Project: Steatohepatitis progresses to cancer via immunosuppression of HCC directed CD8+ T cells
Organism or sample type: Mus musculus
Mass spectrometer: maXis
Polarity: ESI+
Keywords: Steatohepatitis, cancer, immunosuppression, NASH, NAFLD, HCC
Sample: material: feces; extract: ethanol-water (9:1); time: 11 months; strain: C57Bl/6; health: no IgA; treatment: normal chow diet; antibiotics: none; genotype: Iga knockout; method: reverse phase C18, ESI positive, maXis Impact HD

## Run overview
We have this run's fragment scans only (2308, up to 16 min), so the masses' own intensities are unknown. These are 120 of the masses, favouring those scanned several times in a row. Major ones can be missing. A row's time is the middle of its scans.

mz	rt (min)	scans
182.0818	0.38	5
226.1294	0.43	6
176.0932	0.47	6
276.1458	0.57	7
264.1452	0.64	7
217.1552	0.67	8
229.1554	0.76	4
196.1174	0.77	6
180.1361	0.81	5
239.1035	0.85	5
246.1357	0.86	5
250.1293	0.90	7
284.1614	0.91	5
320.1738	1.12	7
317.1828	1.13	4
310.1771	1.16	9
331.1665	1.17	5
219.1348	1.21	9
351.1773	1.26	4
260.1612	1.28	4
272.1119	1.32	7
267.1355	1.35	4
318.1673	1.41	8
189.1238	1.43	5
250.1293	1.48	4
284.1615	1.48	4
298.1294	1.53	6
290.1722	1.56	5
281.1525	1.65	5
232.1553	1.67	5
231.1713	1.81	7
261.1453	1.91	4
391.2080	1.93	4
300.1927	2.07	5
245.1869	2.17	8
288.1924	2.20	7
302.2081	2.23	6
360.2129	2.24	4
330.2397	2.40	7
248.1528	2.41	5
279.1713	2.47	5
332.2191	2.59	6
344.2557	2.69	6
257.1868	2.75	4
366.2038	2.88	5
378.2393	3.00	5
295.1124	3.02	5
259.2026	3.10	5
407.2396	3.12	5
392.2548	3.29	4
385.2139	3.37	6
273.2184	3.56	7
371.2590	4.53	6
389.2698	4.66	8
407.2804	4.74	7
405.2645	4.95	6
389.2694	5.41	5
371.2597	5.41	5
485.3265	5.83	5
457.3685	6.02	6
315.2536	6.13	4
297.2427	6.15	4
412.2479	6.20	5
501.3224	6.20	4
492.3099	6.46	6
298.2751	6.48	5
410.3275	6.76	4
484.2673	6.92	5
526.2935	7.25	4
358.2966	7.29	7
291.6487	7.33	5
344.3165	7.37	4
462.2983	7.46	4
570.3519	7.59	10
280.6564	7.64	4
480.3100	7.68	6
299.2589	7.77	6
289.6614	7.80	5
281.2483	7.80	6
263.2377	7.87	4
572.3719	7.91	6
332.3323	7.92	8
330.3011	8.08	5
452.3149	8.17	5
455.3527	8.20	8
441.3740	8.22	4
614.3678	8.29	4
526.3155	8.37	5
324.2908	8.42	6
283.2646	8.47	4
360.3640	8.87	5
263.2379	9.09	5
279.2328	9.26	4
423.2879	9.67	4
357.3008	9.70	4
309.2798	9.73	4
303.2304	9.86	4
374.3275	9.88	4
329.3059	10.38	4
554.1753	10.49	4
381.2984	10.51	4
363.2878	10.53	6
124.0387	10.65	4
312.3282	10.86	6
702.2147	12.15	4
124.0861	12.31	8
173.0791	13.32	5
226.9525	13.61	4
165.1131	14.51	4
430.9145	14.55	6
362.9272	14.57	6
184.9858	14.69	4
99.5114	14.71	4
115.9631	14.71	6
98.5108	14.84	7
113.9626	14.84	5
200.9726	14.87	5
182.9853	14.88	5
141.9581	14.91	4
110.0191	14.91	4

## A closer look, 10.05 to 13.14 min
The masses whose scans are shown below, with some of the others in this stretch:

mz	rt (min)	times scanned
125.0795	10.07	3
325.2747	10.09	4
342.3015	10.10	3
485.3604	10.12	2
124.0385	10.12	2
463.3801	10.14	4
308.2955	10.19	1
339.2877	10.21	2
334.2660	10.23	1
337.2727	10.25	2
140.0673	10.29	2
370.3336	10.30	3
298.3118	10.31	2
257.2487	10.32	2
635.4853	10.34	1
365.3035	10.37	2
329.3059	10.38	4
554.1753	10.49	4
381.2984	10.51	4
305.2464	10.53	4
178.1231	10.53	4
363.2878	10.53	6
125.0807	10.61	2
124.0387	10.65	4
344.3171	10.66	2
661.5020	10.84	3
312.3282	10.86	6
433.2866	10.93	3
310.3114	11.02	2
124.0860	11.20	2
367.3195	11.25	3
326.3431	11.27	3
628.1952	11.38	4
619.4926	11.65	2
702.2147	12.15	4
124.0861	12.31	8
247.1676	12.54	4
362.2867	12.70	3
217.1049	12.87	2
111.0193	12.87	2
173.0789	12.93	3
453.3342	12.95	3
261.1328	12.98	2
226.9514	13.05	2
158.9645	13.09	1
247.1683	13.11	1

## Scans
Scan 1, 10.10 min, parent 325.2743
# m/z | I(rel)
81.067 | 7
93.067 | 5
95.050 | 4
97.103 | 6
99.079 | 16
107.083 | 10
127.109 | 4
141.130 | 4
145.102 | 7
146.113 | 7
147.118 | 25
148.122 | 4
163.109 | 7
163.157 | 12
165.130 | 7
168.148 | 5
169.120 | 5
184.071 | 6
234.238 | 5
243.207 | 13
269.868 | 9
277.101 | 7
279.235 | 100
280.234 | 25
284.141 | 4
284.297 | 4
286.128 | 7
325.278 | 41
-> The ion is C20H37O3+. Much of the strong signal is not assigned to this ion.

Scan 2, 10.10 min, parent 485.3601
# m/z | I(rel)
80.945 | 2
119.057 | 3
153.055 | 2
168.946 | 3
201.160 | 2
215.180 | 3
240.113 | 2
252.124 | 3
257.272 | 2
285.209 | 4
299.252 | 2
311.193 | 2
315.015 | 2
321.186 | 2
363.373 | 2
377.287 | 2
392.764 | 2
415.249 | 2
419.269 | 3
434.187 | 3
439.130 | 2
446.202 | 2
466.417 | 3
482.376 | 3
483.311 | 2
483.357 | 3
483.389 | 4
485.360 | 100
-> Ion formula probably C29H50NaO4+. Another ion of the same compound would help confirm this.

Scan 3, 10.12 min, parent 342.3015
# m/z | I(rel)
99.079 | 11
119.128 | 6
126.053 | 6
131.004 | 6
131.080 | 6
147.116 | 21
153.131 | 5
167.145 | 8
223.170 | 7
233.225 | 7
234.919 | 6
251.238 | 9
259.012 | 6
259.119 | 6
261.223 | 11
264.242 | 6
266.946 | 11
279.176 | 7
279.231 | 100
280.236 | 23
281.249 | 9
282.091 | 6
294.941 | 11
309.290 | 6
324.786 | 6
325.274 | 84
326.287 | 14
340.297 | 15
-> The ion is C20H40NO3+. Estimated probability 0.99.
Peak assignments:
  147.116 C11H15+
  279.231 C18H31O2+
  325.274 C20H37O3+

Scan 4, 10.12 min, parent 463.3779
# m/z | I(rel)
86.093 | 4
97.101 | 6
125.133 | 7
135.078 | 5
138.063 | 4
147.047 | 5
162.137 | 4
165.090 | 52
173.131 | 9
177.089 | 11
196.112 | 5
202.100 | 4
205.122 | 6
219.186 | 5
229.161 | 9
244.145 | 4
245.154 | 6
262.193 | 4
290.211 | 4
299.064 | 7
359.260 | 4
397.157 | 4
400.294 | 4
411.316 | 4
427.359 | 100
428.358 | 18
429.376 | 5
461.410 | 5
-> Ion formula probably C29H51O4+.

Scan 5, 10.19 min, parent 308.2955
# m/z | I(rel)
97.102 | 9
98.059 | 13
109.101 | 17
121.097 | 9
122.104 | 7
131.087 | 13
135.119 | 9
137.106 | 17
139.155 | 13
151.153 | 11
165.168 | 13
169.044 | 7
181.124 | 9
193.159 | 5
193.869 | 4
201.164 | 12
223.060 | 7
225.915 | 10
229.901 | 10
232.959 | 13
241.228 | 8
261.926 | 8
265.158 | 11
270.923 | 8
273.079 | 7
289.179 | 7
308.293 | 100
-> Ion formula probably C20H38NO+.

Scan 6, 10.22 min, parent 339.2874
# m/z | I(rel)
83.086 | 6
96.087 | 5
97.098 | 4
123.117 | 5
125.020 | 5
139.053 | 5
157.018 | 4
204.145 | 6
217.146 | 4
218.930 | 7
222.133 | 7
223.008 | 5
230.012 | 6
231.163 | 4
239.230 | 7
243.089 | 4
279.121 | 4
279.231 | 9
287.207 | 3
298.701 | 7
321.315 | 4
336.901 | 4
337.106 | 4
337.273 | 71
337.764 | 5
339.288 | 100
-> Small ions: 123.117 C9H15+, 83.086 C6H11+. No formula scored well. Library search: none.

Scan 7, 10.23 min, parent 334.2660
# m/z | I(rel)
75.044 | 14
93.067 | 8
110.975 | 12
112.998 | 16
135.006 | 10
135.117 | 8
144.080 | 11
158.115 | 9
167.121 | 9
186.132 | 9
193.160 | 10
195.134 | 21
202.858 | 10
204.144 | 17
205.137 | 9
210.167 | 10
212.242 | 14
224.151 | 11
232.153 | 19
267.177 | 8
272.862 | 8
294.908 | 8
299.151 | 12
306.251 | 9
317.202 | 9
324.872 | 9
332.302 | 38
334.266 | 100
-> Small ions: 75.044 C3H7O2+. No formula scored well. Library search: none.

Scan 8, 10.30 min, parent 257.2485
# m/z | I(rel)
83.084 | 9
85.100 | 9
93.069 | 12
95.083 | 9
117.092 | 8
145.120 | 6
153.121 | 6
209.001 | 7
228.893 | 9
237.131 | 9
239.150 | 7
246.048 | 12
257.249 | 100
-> Ion C16H33O2+, likely [M+H]+ of C16H32O2; structure open.

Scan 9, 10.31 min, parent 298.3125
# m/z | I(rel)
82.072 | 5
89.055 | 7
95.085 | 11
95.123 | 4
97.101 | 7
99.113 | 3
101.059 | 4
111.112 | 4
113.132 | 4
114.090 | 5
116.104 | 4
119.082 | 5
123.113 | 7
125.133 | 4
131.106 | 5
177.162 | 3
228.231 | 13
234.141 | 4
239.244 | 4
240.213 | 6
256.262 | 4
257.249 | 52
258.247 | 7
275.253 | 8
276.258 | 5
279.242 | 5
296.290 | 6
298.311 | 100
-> The ion is C19H40NO+. A better scan would help confirm this.

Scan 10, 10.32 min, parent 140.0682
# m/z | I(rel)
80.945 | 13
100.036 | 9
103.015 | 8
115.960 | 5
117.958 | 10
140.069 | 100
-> Ion formula probably C5H11NNaO2+. Another ion of the same compound would help confirm this.

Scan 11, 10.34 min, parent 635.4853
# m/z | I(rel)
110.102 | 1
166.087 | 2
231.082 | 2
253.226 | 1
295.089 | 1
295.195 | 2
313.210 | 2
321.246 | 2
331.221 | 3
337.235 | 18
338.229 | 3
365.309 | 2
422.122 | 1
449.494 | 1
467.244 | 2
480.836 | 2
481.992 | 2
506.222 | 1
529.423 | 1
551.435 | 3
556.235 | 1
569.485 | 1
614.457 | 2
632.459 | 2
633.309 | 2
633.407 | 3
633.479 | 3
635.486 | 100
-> Ion formula probably C36H68NaO7+. A better scan would help confirm this.

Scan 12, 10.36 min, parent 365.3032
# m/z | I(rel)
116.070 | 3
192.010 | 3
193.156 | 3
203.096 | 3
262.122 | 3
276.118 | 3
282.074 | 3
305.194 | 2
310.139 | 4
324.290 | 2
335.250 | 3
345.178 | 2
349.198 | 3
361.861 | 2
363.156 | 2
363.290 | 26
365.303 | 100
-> Ion formula probably C21H42NaO3+. A better scan would help confirm this.

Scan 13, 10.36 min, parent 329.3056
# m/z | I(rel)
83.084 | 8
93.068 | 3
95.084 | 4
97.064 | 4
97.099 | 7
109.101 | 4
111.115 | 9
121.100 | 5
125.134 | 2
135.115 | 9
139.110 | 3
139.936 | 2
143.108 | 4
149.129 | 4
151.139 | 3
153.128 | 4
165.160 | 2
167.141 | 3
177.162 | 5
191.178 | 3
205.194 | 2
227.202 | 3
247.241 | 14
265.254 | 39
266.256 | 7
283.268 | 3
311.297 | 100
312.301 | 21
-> The ion is C20H41O3+. A better scan would help confirm this.

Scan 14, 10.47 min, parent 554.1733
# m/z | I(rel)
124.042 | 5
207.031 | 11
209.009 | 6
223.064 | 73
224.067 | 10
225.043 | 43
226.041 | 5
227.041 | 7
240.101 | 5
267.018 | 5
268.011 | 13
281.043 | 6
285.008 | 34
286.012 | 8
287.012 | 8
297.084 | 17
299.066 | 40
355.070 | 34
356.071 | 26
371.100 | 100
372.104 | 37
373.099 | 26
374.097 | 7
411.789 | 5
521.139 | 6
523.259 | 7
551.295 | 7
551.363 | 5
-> Reads as siloxane background ion. Estimated probability 0.95.

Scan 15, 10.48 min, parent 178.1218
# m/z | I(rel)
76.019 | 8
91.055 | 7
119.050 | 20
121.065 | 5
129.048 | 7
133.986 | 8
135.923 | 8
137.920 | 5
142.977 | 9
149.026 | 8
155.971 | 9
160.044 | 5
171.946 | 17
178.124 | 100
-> The ion is C11H16NO+. A better scan would help confirm this.

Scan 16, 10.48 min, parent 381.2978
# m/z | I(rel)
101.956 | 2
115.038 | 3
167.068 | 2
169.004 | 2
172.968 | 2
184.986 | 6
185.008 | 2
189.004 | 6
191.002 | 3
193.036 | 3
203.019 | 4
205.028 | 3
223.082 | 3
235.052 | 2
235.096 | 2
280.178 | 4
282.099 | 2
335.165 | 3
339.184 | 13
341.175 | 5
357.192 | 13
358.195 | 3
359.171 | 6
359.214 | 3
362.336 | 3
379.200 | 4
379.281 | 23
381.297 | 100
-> Ion formula probably C21H42NaO4+. A better scan would help confirm this.

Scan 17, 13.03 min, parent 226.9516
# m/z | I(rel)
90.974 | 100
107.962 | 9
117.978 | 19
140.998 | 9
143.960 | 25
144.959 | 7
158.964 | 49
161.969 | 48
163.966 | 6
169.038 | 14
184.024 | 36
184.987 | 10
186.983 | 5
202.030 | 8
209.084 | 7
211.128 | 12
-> Reads as salt cluster ion. Estimated probability 0.65.

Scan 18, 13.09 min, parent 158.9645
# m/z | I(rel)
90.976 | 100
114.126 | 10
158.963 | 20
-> Reads as salt cluster ion. A better scan would help confirm this. Estimated probability 0.91.

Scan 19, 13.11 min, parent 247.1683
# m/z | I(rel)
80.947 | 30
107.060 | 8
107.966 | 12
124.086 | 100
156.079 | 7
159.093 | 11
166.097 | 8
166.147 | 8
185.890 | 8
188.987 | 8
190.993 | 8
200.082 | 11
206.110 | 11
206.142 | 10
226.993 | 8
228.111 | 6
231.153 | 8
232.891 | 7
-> Ion formula probably C12H19N6+. A better scan would help confirm this. Estimated probability 0.85.
Peak assignments:
  107.060 C6H7N2+
  124.086 C6H10N3+

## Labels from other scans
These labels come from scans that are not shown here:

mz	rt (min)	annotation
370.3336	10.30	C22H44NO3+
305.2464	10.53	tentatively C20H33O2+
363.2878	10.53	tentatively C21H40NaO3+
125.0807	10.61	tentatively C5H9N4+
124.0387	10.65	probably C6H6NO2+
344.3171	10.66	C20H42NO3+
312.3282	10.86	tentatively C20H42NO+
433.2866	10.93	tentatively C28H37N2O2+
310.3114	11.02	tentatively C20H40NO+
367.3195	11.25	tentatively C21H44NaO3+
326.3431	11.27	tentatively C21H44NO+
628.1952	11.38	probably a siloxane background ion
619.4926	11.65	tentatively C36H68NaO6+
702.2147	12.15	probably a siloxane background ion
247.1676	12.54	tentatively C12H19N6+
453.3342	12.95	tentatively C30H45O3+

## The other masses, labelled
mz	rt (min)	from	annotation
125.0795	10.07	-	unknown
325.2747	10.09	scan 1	probably C20H37O3+ (the spectrum may be mixed)
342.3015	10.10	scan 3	C20H40NO3+
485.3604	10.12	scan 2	tentatively C29H50NaO4+
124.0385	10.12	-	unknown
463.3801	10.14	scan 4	tentatively C29H51O4+
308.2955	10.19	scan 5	tentatively C20H38NO+
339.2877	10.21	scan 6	unknown
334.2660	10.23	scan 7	unknown
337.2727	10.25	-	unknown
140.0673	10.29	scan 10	tentatively C5H11NNaO2+
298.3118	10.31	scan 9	probably C19H40NO+
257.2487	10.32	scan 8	probably C16H32O2 [M+H]+
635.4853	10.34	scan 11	tentatively C36H68NaO7+
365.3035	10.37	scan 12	tentatively C21H42NaO3+
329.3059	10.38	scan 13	probably C20H41O3+
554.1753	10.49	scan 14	probably a siloxane background ion
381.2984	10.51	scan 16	tentatively C21H42NaO4+
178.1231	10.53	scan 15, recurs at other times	probably C11H16NO+ (perhaps background, or a peak's tail)
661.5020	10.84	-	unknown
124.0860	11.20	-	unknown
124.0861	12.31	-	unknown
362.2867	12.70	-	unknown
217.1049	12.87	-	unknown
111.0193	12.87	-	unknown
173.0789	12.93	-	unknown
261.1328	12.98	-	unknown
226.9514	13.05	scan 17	probably a salt cluster ion
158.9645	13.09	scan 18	probably a salt cluster ion
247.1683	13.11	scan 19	tentatively C12H19N6+